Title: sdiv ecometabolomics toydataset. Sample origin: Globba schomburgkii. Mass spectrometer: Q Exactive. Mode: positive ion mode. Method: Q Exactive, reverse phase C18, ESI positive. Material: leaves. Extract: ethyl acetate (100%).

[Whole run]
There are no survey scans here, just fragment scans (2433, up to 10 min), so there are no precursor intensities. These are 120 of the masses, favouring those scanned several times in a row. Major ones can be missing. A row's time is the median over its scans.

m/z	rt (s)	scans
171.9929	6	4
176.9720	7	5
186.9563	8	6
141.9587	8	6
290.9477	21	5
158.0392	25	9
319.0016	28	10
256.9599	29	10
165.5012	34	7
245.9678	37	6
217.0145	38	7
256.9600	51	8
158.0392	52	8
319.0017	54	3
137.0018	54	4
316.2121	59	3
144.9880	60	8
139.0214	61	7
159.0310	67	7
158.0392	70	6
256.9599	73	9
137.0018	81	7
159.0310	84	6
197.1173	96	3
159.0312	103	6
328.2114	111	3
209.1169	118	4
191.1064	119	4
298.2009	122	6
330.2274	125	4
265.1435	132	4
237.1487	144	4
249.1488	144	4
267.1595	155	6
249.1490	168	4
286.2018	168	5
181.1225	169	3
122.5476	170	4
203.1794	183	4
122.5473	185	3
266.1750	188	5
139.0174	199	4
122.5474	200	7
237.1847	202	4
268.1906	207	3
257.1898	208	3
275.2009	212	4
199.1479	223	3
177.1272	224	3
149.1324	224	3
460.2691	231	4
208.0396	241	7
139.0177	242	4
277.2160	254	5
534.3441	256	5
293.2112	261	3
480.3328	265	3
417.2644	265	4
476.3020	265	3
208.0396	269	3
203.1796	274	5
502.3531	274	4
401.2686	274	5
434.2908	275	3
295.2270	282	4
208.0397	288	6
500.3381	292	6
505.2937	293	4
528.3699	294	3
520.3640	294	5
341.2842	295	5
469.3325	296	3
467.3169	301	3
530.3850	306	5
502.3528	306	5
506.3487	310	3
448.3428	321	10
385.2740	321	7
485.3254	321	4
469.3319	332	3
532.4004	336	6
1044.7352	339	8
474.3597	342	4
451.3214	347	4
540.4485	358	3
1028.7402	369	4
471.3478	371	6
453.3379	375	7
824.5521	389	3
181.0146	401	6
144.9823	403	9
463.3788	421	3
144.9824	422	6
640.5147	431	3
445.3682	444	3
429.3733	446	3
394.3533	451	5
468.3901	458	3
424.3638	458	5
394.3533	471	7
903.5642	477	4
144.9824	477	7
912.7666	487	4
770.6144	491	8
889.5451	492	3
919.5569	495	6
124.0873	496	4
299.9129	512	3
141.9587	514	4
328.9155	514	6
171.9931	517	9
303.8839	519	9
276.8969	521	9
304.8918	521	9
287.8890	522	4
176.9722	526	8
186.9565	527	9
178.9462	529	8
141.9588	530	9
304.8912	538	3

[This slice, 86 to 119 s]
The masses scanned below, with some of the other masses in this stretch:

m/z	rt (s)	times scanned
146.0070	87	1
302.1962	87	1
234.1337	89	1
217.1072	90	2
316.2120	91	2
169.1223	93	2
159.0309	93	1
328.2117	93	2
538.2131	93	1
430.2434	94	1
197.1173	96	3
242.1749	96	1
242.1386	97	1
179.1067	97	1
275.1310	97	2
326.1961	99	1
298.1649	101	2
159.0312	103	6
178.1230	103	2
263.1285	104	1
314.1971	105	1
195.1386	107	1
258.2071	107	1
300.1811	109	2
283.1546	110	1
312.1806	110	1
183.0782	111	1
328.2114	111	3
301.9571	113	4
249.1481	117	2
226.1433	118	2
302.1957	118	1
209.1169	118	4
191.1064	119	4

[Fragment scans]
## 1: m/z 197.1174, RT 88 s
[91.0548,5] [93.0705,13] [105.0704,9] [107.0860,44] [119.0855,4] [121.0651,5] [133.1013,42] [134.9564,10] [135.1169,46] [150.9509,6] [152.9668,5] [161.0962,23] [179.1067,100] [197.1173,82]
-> C11H16O3, seen as [M+H]+. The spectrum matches Loliolide, CC1(C)CC(O)CC2(C)OC(=O)C=C12 (MSI level 2). Class: Organoheterocyclic compounds / Benzofurans.
Peak assignments:
91.0548 = C7H7+
93.0705 = C7H9+
105.0704 = C8H9+ (C3H8O3 lost)
107.0860 = C8H11+ (C3H6O3 lost)
119.0855 = C9H11+ (C2H6O3 lost)
121.0651 = C8H9O+ (C3H8O2 lost)
133.1013 = C10H13+ (CH2O2 + H2O lost)
135.1169 = C10H15+ (CH2O3 lost)
161.0962 = C11H13O+ (2 H2O lost)
179.1067 = C11H15O2+ (H2O lost)
197.1173 = C11H17O3+ precursor

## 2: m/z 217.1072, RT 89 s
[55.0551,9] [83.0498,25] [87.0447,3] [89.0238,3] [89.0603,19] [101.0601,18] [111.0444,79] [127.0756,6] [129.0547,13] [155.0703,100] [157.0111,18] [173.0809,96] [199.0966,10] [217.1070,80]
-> Ion formula C10H17O5+; adduct and structure open.
Peak assignments:
55.0551 = C4H7+
83.0498 = C5H7O+
89.0603 = C4H9O2+
101.0601 = C5H9O2+
111.0444 = C6H7O2+
127.0756 = C7H11O2+ (C3H6O3 lost)
129.0547 = C6H9O3+ (C4H8O2 lost)
155.0703 = C8H11O3+ (C2H6O2 lost)
173.0809 = C8H13O4+ (C2H4O lost)
199.0966 = C10H15O4+ (H2O lost)
217.1070 = C10H17O5+ precursor

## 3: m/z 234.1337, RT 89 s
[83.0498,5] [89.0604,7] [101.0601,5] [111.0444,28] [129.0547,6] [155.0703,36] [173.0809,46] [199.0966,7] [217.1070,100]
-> Ion formula C10H20NO5+; adduct and structure open.
Peak assignments:
83.0498 = C5H7O+
89.0604 = C4H9O2+
101.0601 = C5H9O2+
111.0444 = C6H7O2+
129.0547 = C6H9O3+
155.0703 = C8H11O3+
173.0809 = C8H13O4+ (C2H7NO lost)
199.0966 = C10H15O4+ (H2O + NH3 lost)
217.1070 = C10H17O5+ (NH3 lost)

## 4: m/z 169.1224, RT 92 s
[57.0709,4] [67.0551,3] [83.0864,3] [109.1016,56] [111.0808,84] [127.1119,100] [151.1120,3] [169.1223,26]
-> Ion formula C10H17O2+; adduct and structure open.
Peak assignments:
109.1016 = C8H13+ (C2H4O2 lost)
111.0808 = C7H11O+ (C3H6O lost)
127.1119 = C8H15O+ (C2H2O lost)
169.1223 = C10H17O2+ precursor

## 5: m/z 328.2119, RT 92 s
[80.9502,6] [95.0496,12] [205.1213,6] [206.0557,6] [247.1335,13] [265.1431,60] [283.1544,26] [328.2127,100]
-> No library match. Candidate ion formulas, none certain: C17H30NO5+, score 0.64. Assuming C17H30NO5+: peaks explained: 283.1544 C15H23O5+, 265.1431 C15H21O4+, 247.1335 C15H19O3+, 95.0496 C6H7O+. Mass differences fit C2H7N to 283.1544.

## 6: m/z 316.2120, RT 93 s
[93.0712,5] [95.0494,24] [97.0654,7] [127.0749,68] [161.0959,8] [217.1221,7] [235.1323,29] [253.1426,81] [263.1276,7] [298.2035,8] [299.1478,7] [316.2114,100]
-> Likely formula C16H26O5 ([M+NH4]+, ion C16H30NO5+).
Peak assignments:
93.0712 = C7H9+
95.0494 = C6H7O+
97.0654 = C6H9O+
127.0749 = C7H11O2+
161.0959 = C11H13O+
217.1221 = C14H17O2+
235.1323 = C14H19O3+
253.1426 = C14H21O4+
298.2035 = C16H28NO4+ (H2O lost)
316.2114 = C16H30NO5+ precursor

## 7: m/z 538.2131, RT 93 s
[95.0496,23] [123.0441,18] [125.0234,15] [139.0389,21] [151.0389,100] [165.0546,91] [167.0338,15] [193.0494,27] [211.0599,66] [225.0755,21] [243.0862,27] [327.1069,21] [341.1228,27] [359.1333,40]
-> [M+NH4]+ of C22H32O14; a weak lead is COC(=O)C1=COC(OC2OC(CO)C(O)C(O)C2O)C2C(C)OC(=O)C(C)(O)C(C)OC(=O)CC12 or something close to it.
Peak assignments:
95.0496 = C6H7O+
123.0441 = C7H7O2+
125.0234 = C6H5O3+
139.0389 = C7H7O3+
151.0389 = C8H7O3+
165.0546 = C9H9O3+
167.0338 = C8H7O4+
193.0494 = C10H9O4+
211.0599 = C10H11O5+
225.0755 = C11H13O5+
243.0862 = C11H15O6+
327.1069 = C15H19O8+
341.1228 = C16H21O8+
359.1333 = C16H23O9+
Chance of each structure for C22H32O14 [M+NH4]+:
COC(=O)C1=COC(OC2OC(CO)C(O)C(O)C2O)C2C(C)OC(=O)C(C)(O)C(C)OC(=O)CC12 (15%)
none of these (85%)

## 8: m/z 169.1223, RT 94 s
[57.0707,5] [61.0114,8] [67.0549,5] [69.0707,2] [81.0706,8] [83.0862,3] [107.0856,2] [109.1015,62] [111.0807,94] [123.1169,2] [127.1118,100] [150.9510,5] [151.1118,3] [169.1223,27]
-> Ion formula C10H17O2+; adduct and structure open.
Peak assignments:
57.0707 = C4H9+
67.0549 = C5H7+
81.0706 = C6H9+ (C4H8O2 lost)
109.1015 = C8H13+ (C2H4O2 lost)
111.0807 = C7H11O+ (C3H6O lost)
127.1118 = C8H15O+ (C2H2O lost)
169.1223 = C10H17O2+ precursor

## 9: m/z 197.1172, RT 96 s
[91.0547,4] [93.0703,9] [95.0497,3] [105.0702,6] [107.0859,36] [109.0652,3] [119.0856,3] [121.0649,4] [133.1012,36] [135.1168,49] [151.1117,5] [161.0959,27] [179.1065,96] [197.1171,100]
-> Level 2: Loliolide | C11H16O3 | [M+H]+ | CC1(C)CC(O)CC2(C)OC(=O)C=C12 No standard was run, so an isomer is possible. Class: Benzofurans.
Peak assignments:
91.0547 = C7H7+
93.0703 = C7H9+
95.0497 = C6H7O+
105.0702 = C8H9+ (C3H8O3 lost)
107.0859 = C8H11+ (C3H6O3 lost)
109.0652 = C7H9O+ (C4H8O2 lost)
119.0856 = C9H11+ (C2H6O3 lost)
121.0649 = C8H9O+ (C3H8O2 lost)
133.1012 = C10H13+ (CH2O2 + H2O lost)
135.1168 = C10H15+ (CH2O3 lost)
151.1117 = C10H15O+ (CH2O2 lost)
161.0959 = C11H13O+ (2 H2O lost)
179.1065 = C11H15O2+ (H2O lost)
197.1171 = C11H17O3+ precursor

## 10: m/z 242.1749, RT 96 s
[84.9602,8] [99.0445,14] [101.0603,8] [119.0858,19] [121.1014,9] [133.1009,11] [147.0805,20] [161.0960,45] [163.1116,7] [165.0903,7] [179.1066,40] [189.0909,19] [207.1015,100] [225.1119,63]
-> Best ion formula, uncertain: C13H24NO3+. Some main peaks are unassigned, so the spectrum may be mixed.

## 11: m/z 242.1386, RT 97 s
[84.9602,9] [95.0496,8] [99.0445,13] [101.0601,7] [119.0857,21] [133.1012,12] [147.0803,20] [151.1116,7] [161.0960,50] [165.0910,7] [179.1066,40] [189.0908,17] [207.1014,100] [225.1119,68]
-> Likely formula C12H16O4 ([M+NH4]+, ion C12H20NO4+).
Peak assignments:
95.0496 = C6H7O+
99.0445 = C5H7O2+
101.0601 = C5H9O2+
119.0857 = C9H11+
133.1012 = C10H13+
147.0803 = C10H11O+
151.1116 = C10H15O+ (C2H5NO3 lost)
161.0960 = C11H13O+
165.0910 = C10H13O2+ (C2H7NO2 lost)
179.1066 = C11H15O2+ (CH5NO2 lost)
189.0908 = C12H13O2+ (2 H2O + NH3 lost)
207.1014 = C12H15O3+ (H2O + NH3 lost)
225.1119 = C12H17O4+ (NH3 lost)

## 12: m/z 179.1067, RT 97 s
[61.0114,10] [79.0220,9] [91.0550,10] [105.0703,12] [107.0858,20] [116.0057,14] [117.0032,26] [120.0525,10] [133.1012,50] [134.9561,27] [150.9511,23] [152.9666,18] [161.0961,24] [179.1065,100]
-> Elutes with scan 1, and the two masses fit one molecule, C11H16O3, as [M+H]+ there and [M+H-H2O]+ here. The ion is then C11H15O2+.

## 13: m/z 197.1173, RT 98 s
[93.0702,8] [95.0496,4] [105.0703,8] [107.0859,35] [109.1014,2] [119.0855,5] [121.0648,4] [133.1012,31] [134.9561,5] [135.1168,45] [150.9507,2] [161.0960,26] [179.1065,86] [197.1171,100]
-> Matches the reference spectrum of Loliolide. Formula C11H16O3, ion [M+H]+, structure CC1(C)CC(O)CC2(C)OC(=O)C=C12. Belongs to Organoheterocyclic compounds > Benzofurans.
Peak assignments:
93.0702 = C7H9+
95.0496 = C6H7O+
105.0703 = C8H9+ (C3H8O3 lost)
107.0859 = C8H11+ (C3H6O3 lost)
109.1014 = C8H13+ (C3H4O3 lost)
119.0855 = C9H11+ (C2H6O3 lost)
121.0648 = C8H9O+ (C3H8O2 lost)
133.1012 = C10H13+ (CH2O2 + H2O lost)
135.1168 = C10H15+ (CH2O3 lost)
161.0960 = C11H13O+ (2 H2O lost)
179.1065 = C11H15O2+ (H2O lost)
197.1171 = C11H17O3+ precursor

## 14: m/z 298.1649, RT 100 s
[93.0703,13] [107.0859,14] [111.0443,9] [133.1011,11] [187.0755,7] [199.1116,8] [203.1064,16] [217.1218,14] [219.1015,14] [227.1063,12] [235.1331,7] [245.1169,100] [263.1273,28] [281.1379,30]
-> Likely formula C15H20O5 ([M+NH4]+, ion C15H24NO5+). Likely class: Prenol lipids.
Peak assignments:
93.0703 = C7H9+
107.0859 = C8H11+
111.0443 = C6H7O2+
133.1011 = C10H13+
187.0755 = C12H11O2+
199.1116 = C14H15O+
203.1064 = C13H15O2+
217.1218 = C14H17O2+
219.1015 = C13H15O3+
227.1063 = C15H15O2+
235.1331 = C14H19O3+ (CH5NO2 lost)
245.1169 = C15H17O3+ (2 H2O + NH3 lost)
263.1273 = C15H19O4+ (H2O + NH3 lost)
281.1379 = C15H21O5+ (NH3 lost)

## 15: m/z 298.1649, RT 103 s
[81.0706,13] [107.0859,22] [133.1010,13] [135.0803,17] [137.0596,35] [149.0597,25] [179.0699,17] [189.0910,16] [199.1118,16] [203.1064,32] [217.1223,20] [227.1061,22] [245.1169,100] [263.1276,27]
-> Ion formula C15H24NO5+; adduct and structure open.
Peak assignments:
81.0706 = C6H9+
107.0859 = C8H11+
133.1010 = C10H13+
135.0803 = C9H11O+
137.0596 = C8H9O2+
149.0597 = C9H9O2+
179.0699 = C10H11O3+
189.0910 = C12H13O2+
199.1118 = C14H15O+
203.1064 = C13H15O2+
217.1223 = C14H17O2+
227.1061 = C15H15O2+
245.1169 = C15H17O3+ (2 H2O + NH3 lost)
263.1276 = C15H19O4+ (H2O + NH3 lost)

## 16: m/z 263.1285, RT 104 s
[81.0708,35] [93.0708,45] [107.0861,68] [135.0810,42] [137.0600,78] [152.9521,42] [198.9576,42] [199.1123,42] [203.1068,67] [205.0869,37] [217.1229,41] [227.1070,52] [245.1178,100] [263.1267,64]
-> Appears at about the same time as scan 14, and together they fit one molecule, C15H20O5, as [M+NH4]+ there and [M+H-H2O]+ here. So this ion is probably C15H19O4+.
Peak assignments:
81.0708 = C6H9+
93.0708 = C7H9+
107.0861 = C8H11+
135.0810 = C9H11O+
137.0600 = C8H9O2+
199.1123 = C14H15O+ (CH2O2 + H2O lost)
203.1068 = C13H15O2+ (C2H4O2 lost)
205.0869 = C12H13O3+ (C3H6O lost)
217.1229 = C14H17O2+ (CH2O2 lost)
227.1070 = C15H15O2+ (2 H2O lost)
245.1178 = C15H17O3+ (H2O lost)
263.1267 = C15H19O4+ precursor

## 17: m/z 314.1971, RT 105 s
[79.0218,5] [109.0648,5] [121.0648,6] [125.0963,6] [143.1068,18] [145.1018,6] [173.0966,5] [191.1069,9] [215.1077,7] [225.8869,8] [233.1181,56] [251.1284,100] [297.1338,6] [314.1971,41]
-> Best ion formula, uncertain: C16H28NO5+.
Peak assignments:
109.0648 = C7H9O+
121.0648 = C8H9O+
125.0963 = C8H13O+
143.1068 = C8H15O2+
145.1018 = C11H13+
215.1077 = C14H15O2+
233.1181 = C14H17O3+
251.1284 = C14H19O4+
314.1971 = C16H28NO5+ precursor

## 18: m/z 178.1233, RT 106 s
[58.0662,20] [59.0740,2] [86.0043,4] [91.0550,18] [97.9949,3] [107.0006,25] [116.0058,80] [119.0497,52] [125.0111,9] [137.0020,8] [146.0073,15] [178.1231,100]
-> Likely formula C11H16NO ([M]+, ion C11H16NO+).

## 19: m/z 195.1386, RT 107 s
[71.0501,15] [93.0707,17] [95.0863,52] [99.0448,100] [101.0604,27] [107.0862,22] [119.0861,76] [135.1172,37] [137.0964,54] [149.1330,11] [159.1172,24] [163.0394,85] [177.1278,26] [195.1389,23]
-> Ion formula C12H19O2+; adduct and structure open.
Peak assignments:
71.0501 = C4H7O+
93.0707 = C7H9+
95.0863 = C7H11+
99.0448 = C5H7O2+ (C7H12 lost)
101.0604 = C5H9O2+ (C7H10 lost)
107.0862 = C8H11+ (C4H8O2 lost)
119.0861 = C9H11+ (C3H8O2 lost)
135.1172 = C10H15+ (C2H4O2 lost)
137.0964 = C9H13O+ (C3H6O lost)
149.1330 = C11H17+ (CH2O2 lost)
159.1172 = C12H15+ (2 H2O lost)
177.1278 = C12H17O+ (H2O lost)
195.1389 = C12H19O2+ precursor

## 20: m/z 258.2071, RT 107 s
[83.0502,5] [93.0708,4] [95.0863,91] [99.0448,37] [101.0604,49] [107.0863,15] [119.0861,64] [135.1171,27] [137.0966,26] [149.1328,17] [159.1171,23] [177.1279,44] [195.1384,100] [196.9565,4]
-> Best ion formula, uncertain: C14H28NO3+.
Peak assignments:
83.0502 = C5H7O+
93.0708 = C7H9+
95.0863 = C7H11+
99.0448 = C5H7O2+
101.0604 = C5H9O2+
107.0863 = C8H11+
119.0861 = C9H11+
135.1171 = C10H15+
137.0966 = C9H13O+
149.1328 = C11H17+
159.1171 = C12H15+
177.1279 = C12H17O+
195.1384 = C12H19O2+

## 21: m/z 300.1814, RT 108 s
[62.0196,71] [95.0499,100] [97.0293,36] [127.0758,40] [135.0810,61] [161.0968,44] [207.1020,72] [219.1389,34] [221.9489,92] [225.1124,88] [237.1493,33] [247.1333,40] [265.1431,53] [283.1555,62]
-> Likely formula C15H22O5 ([M+NH4]+, ion C15H26NO5+).
Peak assignments:
95.0499 = C6H7O+
97.0293 = C5H5O2+
127.0758 = C7H11O2+
135.0810 = C9H11O+
161.0968 = C11H13O+
207.1020 = C12H15O3+
219.1389 = C14H19O2+
225.1124 = C12H17O4+ (C3H9NO lost)
237.1493 = C14H21O3+ (CH5NO2 lost)
247.1333 = C15H19O3+ (2 H2O + NH3 lost)
265.1431 = C15H21O4+ (H2O + NH3 lost)
283.1555 = C15H23O5+ (NH3 lost)

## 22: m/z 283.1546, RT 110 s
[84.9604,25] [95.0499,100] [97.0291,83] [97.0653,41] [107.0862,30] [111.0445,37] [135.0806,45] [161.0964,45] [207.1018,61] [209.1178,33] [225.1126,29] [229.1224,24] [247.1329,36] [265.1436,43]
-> Appears at about the same time as scan 21, and the two masses fit one molecule, C15H22O5, as [M+NH4]+ there and [M+H]+ here. The ion is then C15H23O5+.
Peak assignments:
95.0499 = C6H7O+
97.0291 = C5H5O2+
97.0653 = C6H9O+
107.0862 = C8H11+
111.0445 = C6H7O2+
135.0806 = C9H11O+
161.0964 = C11H13O+
207.1018 = C12H15O3+ (C3H8O2 lost)
209.1178 = C12H17O3+ (C3H6O2 lost)
225.1126 = C12H17O4+ (C3H6O lost)
229.1224 = C15H17O2+ (3 H2O lost)
247.1329 = C15H19O3+ (2 H2O lost)
265.1436 = C15H21O4+ (H2O lost)

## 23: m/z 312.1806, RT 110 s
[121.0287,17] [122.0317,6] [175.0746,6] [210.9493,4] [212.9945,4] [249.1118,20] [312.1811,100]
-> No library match. Candidate ion formulas, none certain: C16H26NO5+, score 0.22.

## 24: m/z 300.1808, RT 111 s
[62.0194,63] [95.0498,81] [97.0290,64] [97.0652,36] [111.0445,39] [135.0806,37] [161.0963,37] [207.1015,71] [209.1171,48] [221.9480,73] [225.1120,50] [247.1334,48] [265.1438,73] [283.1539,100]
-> Likely formula C15H22O5 ([M+NH4]+, ion C15H26NO5+).
Peak assignments:
95.0498 = C6H7O+
97.0290 = C5H5O2+
97.0652 = C6H9O+
111.0445 = C6H7O2+
135.0806 = C9H11O+
161.0963 = C11H13O+
207.1015 = C12H15O3+
209.1171 = C12H17O3+ (C3H9NO2 lost)
225.1120 = C12H17O4+ (C3H9NO lost)
247.1334 = C15H19O3+ (2 H2O + NH3 lost)
265.1438 = C15H21O4+ (H2O + NH3 lost)
283.1539 = C15H23O5+ (NH3 lost)

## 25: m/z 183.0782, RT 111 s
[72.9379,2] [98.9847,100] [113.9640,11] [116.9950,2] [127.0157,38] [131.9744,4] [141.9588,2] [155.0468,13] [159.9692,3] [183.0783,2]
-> C6H15O4P, seen as [M+H]+; assigned to Triethyl phosphate, CCOP(=O)(OCC)OCC. Likely class: Organic phosphoric acids and derivatives.
Peak assignments:
98.9847 = H4O4P+ (C6H12 lost)
127.0157 = C2H8O4P+ (C4H8 lost)
155.0468 = C4H12O4P+ (C2H4 lost)
183.0783 = C6H16O4P+ precursor
Chance of each structure for C6H15O4P [M+H]+:
Triethyl phosphate, CCOP(=O)(OCC)OCC (97%)
none of these (3%)

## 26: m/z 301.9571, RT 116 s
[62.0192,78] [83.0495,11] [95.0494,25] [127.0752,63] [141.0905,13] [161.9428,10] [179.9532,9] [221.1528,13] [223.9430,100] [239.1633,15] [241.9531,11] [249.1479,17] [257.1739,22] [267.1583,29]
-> Likely inorganic or metal-containing ion.

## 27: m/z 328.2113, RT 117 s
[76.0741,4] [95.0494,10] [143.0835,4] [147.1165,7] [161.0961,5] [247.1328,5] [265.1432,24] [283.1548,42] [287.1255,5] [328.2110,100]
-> Best ion formula, uncertain: C17H30NO5+. A better scan would help confirm this.
Peak assignments:
95.0494 = C6H7O+
147.1165 = C11H15+
161.0961 = C11H13O+
247.1328 = C15H19O3+
265.1432 = C15H21O4+
283.1548 = C15H23O5+ (C2H7N lost)
328.2110 = C17H30NO5+ precursor

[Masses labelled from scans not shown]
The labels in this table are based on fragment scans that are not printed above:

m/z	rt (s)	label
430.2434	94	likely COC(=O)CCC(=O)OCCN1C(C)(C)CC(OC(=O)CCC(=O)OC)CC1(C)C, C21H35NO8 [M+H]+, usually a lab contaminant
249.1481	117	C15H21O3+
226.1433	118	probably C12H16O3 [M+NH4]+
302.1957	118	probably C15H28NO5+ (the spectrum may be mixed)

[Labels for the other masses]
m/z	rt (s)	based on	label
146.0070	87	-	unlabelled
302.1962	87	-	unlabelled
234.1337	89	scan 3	C10H20NO5+
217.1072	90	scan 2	C10H17O5+
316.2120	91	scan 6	probably C16H26O5 [M+NH4]+
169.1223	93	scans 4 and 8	C10H17O2+
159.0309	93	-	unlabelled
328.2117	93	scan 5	unlabelled
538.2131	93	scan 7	tentatively COC(=O)C1=COC(OC2OC(CO)C(O)C(O)C2O)C2C(C)OC(=O)C(C)(O)C(C)OC(=O)CC12 or an isomer, C22H32O14 [M+NH4]+
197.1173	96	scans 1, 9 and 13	putatively Loliolide, C11H16O3 [M+H]+
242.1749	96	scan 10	tentatively C13H24NO3+ (the spectrum may be mixed)
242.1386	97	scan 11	probably C12H16O4 [M+NH4]+
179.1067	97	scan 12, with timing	probably [M+H-H2O]+ of the molecule that gives 197.1173 (putatively Loliolide)
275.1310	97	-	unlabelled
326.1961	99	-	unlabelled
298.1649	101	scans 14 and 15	probably C15H20O5 [M+NH4]+
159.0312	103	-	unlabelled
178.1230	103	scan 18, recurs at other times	probably C11H16NO [M]+ (perhaps background, or a peak's tail)
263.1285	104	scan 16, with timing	probably [M+H-H2O]+ of the molecule that gives 298.1649 (C15H20O5)
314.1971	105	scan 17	tentatively C16H28NO5+
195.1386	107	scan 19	C12H19O2+
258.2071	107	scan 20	tentatively C14H28NO3+
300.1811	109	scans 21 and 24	probably C15H22O5 [M+NH4]+
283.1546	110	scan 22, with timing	probably [M+H]+ of the molecule that gives 300.1811 (C15H22O5)
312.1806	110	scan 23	unlabelled
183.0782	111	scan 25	Triethyl phosphate, C6H15O4P [M+H]+, usually a lab contaminant
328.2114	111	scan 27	tentatively C17H30NO5+
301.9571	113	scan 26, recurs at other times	probably an inorganic or metal-containing ion (perhaps background, or a peak's tail)
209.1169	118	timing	probably [M+H]+ of the molecule that gives 226.1433 (C12H16O3)
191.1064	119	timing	probably [M+H-H2O]+ of the molecule that gives 226.1433 (C12H16O3)

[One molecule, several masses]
- At 96 s, 2 masses probably come from one molecule, putatively Loliolide (C11H16O3): 197.1173 [M+H]+ and 179.1067 [M+H-H2O]+.
- At 101 s, 2 masses probably come from one molecule, C15H20O5: 298.1649 [M+NH4]+ and 263.1285 [M+H-H2O]+.
- At 109 s, 2 masses probably come from one molecule, C15H22O5: 300.1811 [M+NH4]+ and 283.1546 [M+H]+.
- At 118 s, 3 masses probably come from one molecule, C12H16O3: 226.1433 [M+NH4]+, 209.1169 [M+H]+ and 191.1064 [M+H-H2O]+.